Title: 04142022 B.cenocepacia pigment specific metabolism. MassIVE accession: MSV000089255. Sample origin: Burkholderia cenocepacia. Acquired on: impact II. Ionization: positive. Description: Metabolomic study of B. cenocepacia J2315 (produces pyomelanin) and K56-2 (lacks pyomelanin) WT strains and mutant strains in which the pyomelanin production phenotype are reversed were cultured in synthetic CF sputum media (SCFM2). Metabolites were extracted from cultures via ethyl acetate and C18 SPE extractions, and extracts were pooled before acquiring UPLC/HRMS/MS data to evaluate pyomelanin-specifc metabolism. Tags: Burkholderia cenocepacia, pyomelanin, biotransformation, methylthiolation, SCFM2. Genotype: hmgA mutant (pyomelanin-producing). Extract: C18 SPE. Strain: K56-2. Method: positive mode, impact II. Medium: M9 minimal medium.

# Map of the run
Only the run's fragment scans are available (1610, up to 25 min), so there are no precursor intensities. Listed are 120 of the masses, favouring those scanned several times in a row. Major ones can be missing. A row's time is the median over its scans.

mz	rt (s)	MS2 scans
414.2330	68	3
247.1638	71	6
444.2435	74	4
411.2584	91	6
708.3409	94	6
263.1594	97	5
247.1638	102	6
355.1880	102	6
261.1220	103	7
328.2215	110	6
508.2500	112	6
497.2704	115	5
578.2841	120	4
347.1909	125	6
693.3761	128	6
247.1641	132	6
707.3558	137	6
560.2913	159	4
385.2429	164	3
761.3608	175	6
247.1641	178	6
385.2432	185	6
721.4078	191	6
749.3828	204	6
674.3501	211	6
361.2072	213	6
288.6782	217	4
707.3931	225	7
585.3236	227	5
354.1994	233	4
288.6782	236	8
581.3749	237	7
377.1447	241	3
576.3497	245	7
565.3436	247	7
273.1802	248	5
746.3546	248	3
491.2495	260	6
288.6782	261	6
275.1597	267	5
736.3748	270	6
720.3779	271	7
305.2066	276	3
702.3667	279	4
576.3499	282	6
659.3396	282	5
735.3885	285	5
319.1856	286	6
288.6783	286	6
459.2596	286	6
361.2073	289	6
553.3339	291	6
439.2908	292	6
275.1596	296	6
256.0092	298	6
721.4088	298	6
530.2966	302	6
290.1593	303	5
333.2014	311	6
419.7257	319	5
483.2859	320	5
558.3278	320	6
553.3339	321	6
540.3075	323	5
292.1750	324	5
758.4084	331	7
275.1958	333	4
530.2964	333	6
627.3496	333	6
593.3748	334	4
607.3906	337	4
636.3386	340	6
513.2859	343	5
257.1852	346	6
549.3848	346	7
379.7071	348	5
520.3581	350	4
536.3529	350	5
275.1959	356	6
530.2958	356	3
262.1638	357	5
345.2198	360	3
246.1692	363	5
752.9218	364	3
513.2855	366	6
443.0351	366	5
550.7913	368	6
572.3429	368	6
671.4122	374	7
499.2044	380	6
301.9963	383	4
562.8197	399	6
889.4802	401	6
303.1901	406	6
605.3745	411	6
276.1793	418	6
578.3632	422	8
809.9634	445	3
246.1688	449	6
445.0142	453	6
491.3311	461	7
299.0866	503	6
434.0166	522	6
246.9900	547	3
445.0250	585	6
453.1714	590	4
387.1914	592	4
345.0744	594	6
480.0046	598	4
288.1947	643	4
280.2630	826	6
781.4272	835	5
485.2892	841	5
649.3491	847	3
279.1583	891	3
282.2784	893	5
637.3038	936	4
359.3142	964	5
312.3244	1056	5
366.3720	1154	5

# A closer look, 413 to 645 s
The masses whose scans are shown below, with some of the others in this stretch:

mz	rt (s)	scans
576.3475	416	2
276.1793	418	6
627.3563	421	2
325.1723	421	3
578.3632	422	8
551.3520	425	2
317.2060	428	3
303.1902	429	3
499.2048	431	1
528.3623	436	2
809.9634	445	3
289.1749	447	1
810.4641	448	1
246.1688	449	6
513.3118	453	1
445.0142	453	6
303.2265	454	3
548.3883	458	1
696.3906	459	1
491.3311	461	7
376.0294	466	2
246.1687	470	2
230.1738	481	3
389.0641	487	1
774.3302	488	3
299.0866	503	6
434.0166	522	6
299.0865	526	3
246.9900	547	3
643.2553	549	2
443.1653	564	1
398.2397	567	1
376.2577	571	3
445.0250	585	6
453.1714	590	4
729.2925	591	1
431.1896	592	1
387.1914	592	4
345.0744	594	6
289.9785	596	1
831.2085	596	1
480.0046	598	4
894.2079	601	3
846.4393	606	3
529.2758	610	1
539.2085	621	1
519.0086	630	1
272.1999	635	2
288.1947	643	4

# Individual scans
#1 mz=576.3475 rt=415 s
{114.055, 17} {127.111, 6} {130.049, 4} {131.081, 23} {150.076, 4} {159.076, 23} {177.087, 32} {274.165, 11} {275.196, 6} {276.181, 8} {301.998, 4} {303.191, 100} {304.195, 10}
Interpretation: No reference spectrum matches. Formula: undetermined. Fragments with one fitting formula: 159.076 C6H11N2O3+, 131.081 C5H11N2O2+, 114.055 C5H8NO2+.

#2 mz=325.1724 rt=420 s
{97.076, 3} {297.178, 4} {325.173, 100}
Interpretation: Ion formula probably C14H26N2NaO5+.
Fragment ions: 97.076: C5H9N2+ | 297.178: C13H26N2NaO4+ (loss of CO) | 325.173: C14H26N2NaO5+ precursor

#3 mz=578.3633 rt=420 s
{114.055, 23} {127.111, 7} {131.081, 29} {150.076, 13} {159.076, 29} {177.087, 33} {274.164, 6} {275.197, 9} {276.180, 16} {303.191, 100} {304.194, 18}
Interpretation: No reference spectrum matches. Formula: undetermined. Fragments with one fitting formula: 159.076 C6H11N2O3+, 131.081 C5H11N2O2+, 127.111 C8H15O+, 114.055 C5H8NO2+.

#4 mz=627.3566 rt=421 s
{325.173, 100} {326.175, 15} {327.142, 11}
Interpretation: Ion formula probably C28H52N4NaO10+. This ion alone may not settle the call.

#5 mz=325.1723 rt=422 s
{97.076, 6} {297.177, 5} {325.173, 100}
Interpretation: Ion formula probably C14H26N2NaO5+.
Fragment ions: 97.076: C5H9N2+ | 297.177: C13H26N2NaO4+ (loss of CO) | 325.173: C14H26N2NaO5+ precursor

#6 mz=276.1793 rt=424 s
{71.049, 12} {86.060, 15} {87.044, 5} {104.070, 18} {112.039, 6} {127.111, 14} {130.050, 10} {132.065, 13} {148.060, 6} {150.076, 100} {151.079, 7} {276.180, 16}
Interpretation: Ion formula probably C13H26NO5+.
Fragment ions: 71.049: C4H7O+ | 86.060: C4H8NO+ | 87.044: C4H7O2+ | 104.070: C4H10NO2+ | 112.039: C5H6NO2+ | 127.111: C8H15O+ | 130.050: C5H8NO3+ | 132.065: C5H10NO3+ | 148.060: C5H10NO4+ | 150.076: C5H12NO4+ | 276.180: C13H26NO5+ precursor

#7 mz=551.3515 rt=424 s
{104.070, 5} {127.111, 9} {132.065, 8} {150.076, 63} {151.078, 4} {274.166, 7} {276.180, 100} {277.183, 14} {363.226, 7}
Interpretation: The ion at 276.180 would be the monomer if this is a proton-bound dimer. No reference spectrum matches. Candidate ion formulas, none certain: C26H51N2O10+, score 0.18. Fragments with one fitting formula: 132.065 C5H10NO3+, 104.070 C4H10NO2+.

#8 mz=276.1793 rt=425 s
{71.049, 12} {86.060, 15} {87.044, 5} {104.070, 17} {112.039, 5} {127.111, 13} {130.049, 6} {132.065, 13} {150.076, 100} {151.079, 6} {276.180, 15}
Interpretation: Ion formula probably C13H26NO5+.
Fragment ions: 71.049: C4H7O+ | 86.060: C4H8NO+ | 87.044: C4H7O2+ | 104.070: C4H10NO2+ | 112.039: C5H6NO2+ | 127.111: C8H15O+ | 130.049: C5H8NO3+ | 132.065: C5H10NO3+ | 150.076: C5H12NO4+ | 276.180: C13H26NO5+ precursor

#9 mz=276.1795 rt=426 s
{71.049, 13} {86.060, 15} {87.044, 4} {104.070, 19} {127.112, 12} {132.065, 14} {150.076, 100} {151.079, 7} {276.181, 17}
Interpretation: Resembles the [M+H]+ spectrum of Thr-C8:0 (CCCCCCCC(=O)NC(C(=O)O)C(C)O, m/z 246.1700); the precursor differs by +CH2O. That gives C13H25NO5 ([M+H]+). Treat the relationship as a lead only.
Fragment ions: 86.060: C4H8NO+ | 104.070: C4H10NO2+ | 127.112: C8H15O+ | 132.065: C5H10NO3+ | 150.076: C5H12NO4+ | 276.181: C13H26NO5+ precursor

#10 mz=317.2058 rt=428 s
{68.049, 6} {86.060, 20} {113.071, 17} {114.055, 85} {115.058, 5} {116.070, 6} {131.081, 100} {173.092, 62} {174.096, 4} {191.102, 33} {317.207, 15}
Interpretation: Likely formula C15H28N2O5 ([M+H]+, ion C15H29N2O5+). Class: Carboxylic acids and derivatives.
Fragment ions: 68.049: C4H6N+ | 86.060: C4H8NO+ | 113.071: C5H9N2O+ | 114.055: C5H8NO2+ | 116.070: C5H10NO2+ | 131.081: C5H11N2O2+ | 173.092: C7H13N2O3+ | 191.102: C7H15N2O4+ | 317.207: C15H29N2O5+ precursor
Chance of each structure for C15H28N2O5 [M+H]+: 0.12 CCCCCCCC(=O)N(O)CCCC(NC(C)=O)C(=O)O (in silico) | 0.88 something else

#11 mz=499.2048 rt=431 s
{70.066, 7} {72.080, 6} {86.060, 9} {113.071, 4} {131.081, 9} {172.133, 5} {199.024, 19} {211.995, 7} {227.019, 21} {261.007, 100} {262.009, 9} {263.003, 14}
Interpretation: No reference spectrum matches. Formula: undetermined. Fragments with one fitting formula: 131.081 C5H11N2O2+, 86.060 C4H8NO+, 72.080 C4H10N+, 70.066 C4H8N+.

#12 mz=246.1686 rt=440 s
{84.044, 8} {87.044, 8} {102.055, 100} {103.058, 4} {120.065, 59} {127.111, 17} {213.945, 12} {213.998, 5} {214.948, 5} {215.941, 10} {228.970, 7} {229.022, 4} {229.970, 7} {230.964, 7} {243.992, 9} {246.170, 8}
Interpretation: Ion formula C12H24NO4+; adduct and structure open.
Fragment ions: 84.044: C4H6NO+ | 87.044: C4H7O2+ | 102.055: C4H8NO2+ | 120.065: C4H10NO3+ | 127.111: C8H15O+ | 246.170: C12H24NO4+ precursor

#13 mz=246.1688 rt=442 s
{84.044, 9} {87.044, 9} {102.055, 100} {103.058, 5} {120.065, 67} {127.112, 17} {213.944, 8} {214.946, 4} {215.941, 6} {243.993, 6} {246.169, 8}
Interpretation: Ion formula C12H24NO4+; adduct and structure open.
Fragment ions: 84.044: C4H6NO+ | 87.044: C4H7O2+ | 102.055: C4H8NO2+ | 120.065: C4H10NO3+ | 127.112: C8H15O+ | 246.169: C12H24NO4+ precursor

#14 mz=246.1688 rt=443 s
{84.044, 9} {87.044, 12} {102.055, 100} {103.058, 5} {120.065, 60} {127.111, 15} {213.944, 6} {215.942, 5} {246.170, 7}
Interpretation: Ion formula C12H24NO4+; adduct and structure open.
Fragment ions: 84.044: C4H6NO+ | 87.044: C4H7O2+ | 102.055: C4H8NO2+ | 120.065: C4H10NO3+ | 127.111: C8H15O+ | 246.170: C12H24NO4+ precursor

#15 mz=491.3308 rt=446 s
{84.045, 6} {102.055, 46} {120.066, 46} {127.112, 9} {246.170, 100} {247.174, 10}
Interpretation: Ion formula C24H47N2O8+; adduct and structure open.
Fragment ions: 84.045: C4H6NO+ | 102.055: C4H8NO2+ | 120.066: C4H10NO3+ | 127.112: C8H15O+ | 246.170: C12H24NO4+

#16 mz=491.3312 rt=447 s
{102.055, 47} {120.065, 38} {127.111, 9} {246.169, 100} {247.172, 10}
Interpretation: Ion formula C24H47N2O8+; adduct and structure open.
Fragment ions: 102.055: C4H8NO2+ | 120.065: C4H10NO3+ | 127.111: C8H15O+ | 246.169: C12H24NO4+

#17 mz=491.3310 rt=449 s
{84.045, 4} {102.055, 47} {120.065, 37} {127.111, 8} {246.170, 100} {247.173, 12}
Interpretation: Ion formula C24H47N2O8+; adduct and structure open.
Fragment ions: 84.045: C4H6NO+ | 102.055: C4H8NO2+ | 120.065: C4H10NO3+ | 127.111: C8H15O+ | 246.170: C12H24NO4+

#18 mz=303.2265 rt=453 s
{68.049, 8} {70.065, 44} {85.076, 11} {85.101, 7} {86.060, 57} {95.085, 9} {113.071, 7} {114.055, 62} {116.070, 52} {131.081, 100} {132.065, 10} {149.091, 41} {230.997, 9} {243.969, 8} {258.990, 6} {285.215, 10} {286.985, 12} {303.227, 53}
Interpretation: Likely formula C15H30N2O4 ([M+H]+, ion C15H31N2O4+).
Fragment ions: 68.049: C4H6N+ | 70.065: C4H8N+ | 85.076: C4H9N2+ | 85.101: C6H13+ | 86.060: C4H8NO+ | 95.085: C7H11+ | 113.071: C5H9N2O+ | 114.055: C5H8NO2+ | 116.070: C5H10NO2+ | 131.081: C5H11N2O2+ | 132.065: C5H10NO3+ | 149.091: C5H13N2O3+ | 303.227: C15H31N2O4+ precursor

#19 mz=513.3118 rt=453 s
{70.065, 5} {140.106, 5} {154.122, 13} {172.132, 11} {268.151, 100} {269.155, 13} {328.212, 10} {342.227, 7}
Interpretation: Ion formula probably C24H46N2NaO8+. This ion alone may not settle the call.
Fragment ions: 70.065: C4H8N+ | 154.122: C9H16NO+ | 172.132: C9H18NO2+ | 268.151: C12H23NNaO4+ | 328.212: C17H30NO5+ | 342.227: C18H32NO5+

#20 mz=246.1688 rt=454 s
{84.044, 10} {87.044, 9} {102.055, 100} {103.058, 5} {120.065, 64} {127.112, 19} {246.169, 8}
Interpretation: Ion formula C12H24NO4+; adduct and structure open.
Fragment ions: 84.044: C4H6NO+ | 87.044: C4H7O2+ | 102.055: C4H8NO2+ | 120.065: C4H10NO3+ | 127.112: C8H15O+ | 246.169: C12H24NO4+ precursor

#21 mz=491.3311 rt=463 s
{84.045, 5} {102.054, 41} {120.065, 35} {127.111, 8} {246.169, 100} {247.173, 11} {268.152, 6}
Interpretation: Ion formula C24H47N2O8+; adduct and structure open.
Fragment ions: 84.045: C4H6NO+ | 102.054: C4H8NO2+ | 120.065: C4H10NO3+ | 127.111: C8H15O+ | 246.169: C12H24NO4+

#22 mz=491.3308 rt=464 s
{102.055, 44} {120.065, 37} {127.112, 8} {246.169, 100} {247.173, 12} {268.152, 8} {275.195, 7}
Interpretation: Ion formula C24H47N2O8+; adduct and structure open.
Fragment ions: 102.055: C4H8NO2+ | 120.065: C4H10NO3+ | 127.112: C8H15O+ | 246.169: C12H24NO4+ | 275.195: C13H27N2O4+

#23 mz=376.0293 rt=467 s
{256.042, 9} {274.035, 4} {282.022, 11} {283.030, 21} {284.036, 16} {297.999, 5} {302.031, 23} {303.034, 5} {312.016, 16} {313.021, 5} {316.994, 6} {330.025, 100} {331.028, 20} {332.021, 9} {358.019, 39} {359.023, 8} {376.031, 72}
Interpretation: Likely formula C17H13NO5S2 ([M+H]+, ion C17H14NO5S2+).
Fragment ions: 256.042: C14H10NO2S+ | 274.035: C14H12NOS2+ | 282.022: C15H8NO3S+ (loss of C2H6O2S) | 283.030: C15H9NO3S+• | 284.036: C15H10NO3S+ (loss of C2H4O2S) | 297.999: C15H8NO2S2+ (loss of C2H6O3) | 302.031: C15H12NO2S2+ (loss of C2H2O3) | 316.994: C15H9O4S2+ (loss of C2H5NO) | 330.025: C16H12NO3S2+ (loss of CH2O2) | 358.019: C17H12NO4S2+ (loss of H2O) | 376.031: C17H14NO5S2+ precursor

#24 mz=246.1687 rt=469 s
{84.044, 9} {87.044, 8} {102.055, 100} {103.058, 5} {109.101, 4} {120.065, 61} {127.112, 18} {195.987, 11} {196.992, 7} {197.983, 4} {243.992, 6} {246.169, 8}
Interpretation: Ion formula C12H24NO4+; adduct and structure open.
Fragment ions: 84.044: C4H6NO+ | 87.044: C4H7O2+ | 102.055: C4H8NO2+ | 109.101: C8H13+ | 120.065: C4H10NO3+ | 127.112: C8H15O+ | 246.169: C12H24NO4+ precursor

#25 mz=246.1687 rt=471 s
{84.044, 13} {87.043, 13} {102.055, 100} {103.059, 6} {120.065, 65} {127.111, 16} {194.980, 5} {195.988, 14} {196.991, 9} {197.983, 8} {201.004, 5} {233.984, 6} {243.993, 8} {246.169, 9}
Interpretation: Ion formula C12H24NO4+; adduct and structure open.
Fragment ions: 84.044: C4H6NO+ | 87.043: C4H7O2+ | 102.055: C4H8NO2+ | 120.065: C4H10NO3+ | 127.111: C8H15O+ | 246.169: C12H24NO4+ precursor

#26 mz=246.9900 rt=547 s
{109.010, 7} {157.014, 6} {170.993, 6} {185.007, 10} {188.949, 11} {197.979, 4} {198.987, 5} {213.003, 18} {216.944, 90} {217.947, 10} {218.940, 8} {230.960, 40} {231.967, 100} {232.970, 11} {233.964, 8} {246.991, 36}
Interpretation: Level 2: C9H10O2S3 | [M+H]+ | S(C)C1=CC(=O)C(SC)=C(SC)C1=O.
Fragment ions: 188.949: C6H5OS3+ (loss of C3H6O) | 213.003: C9H9O2S2+ (loss of H2S) | 216.944: C7H5O2S3+ (loss of C2H6) | 230.960: C8H7O2S3+ (loss of CH4) | 231.967: C8H8O2S3+• | 246.991: C9H11O2S3+ precursor

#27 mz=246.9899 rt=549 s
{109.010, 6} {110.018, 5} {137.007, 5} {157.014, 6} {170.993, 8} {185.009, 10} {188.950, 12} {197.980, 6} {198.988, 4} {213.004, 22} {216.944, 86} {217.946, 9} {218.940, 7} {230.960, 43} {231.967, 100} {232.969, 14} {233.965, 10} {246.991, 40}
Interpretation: Level 2: C9H10O2S3 | [M+H]+ | CSC1=CC(=O)C(SC)=C(SC)C1=O.
Fragment ions: 185.009: C8H9OS2+ (loss of CH2OS) | 188.950: C6H5OS3+ (loss of C3H6O) | 213.004: C9H9O2S2+ (loss of H2S) | 216.944: C7H5O2S3+ (loss of C2H6) | 230.960: C8H7O2S3+ (loss of CH4) | 231.967: C8H8O2S3+• | 246.991: C9H11O2S3+ precursor

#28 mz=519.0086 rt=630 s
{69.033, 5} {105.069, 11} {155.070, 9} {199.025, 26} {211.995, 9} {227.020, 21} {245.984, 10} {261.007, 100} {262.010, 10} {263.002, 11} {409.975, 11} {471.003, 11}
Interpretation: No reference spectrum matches. Formula: undetermined. Fragments with one fitting formula: 105.069 C8H9+, 69.033 C4H5O+.

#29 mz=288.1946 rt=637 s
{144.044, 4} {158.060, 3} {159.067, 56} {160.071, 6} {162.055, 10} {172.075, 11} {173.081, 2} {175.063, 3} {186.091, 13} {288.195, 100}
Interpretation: Ion formula C18H26NO2+; adduct and structure open.
Fragment ions: 144.044: C9H6NO+ | 158.060: C10H8NO+ | 159.067: C10H9NO+• | 162.055: C9H8NO2+ | 172.075: C11H10NO+ | 186.091: C12H12NO+ | 288.195: C18H26NO2+ precursor

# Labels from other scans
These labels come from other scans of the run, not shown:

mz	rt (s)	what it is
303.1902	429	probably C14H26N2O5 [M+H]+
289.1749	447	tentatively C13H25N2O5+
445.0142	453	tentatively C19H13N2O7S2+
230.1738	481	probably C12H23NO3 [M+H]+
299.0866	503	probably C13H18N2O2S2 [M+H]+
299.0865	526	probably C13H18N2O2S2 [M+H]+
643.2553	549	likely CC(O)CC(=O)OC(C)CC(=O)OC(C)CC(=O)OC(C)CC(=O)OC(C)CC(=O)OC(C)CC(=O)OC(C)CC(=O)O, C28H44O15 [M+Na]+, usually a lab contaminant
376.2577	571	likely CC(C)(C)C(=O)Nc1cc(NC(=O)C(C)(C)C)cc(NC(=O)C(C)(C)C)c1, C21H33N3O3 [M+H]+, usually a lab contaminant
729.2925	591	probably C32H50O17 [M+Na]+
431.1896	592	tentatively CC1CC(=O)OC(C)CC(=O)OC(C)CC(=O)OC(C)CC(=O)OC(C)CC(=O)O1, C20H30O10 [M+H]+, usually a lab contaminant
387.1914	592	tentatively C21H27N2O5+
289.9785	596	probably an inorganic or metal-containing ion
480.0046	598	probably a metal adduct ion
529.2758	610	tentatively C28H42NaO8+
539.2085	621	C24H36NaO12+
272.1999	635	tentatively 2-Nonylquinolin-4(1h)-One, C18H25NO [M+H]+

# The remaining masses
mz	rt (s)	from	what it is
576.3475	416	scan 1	unlabelled
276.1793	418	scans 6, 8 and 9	probably C13H25NO5 [M+H]+
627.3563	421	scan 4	tentatively C28H52N4NaO10+
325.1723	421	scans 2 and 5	tentatively C14H26N2NaO5+
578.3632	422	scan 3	unlabelled
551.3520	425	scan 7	unlabelled
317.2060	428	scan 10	probably C15H28N2O5 [M+H]+
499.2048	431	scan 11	unlabelled
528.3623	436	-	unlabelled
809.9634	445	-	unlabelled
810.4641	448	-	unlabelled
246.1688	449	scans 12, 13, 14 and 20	C12H24NO4+
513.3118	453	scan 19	tentatively C24H46N2NaO8+
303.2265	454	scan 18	probably C15H30N2O4 [M+H]+
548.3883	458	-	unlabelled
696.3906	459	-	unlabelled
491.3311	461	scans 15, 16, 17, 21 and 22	C24H47N2O8+
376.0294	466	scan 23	probably C17H13NO5S2 [M+H]+
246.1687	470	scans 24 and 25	C12H24NO4+
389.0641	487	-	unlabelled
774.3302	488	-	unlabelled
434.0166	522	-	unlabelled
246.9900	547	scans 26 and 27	putatively CSC1=CC(=O)C(SC)=C(SC)C1=O, C9H10O2S3 [M+H]+
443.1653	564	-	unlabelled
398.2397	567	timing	probably [M+Na]+ of the molecule that gives 376.2577 (C21H33N3O3), usually a lab contaminant
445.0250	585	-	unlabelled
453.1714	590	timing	probably [M+Na]+ of the molecule that gives 431.1896 (C20H30O10), usually a lab contaminant
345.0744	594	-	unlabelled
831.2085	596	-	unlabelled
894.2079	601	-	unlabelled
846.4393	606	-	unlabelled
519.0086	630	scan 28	unlabelled
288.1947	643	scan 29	C18H26NO2+

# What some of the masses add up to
- At 571 s, 2 masses probably come from one molecule, likely CC(C)(C)C(=O)Nc1cc(NC(=O)C(C)(C)C)cc(NC(=O)C(C)(C)C)c1 (C21H33N3O3), usually a lab contaminant: 376.2577 [M+H]+ and 398.2397 [M+Na]+.
- At 592 s, 2 masses probably come from one molecule, tentatively CC1CC(=O)OC(C)CC(=O)OC(C)CC(=O)OC(C)CC(=O)OC(C)CC(=O)O1 (C20H30O10), usually a lab contaminant: 431.1896 [M+H]+ and 453.1714 [M+Na]+.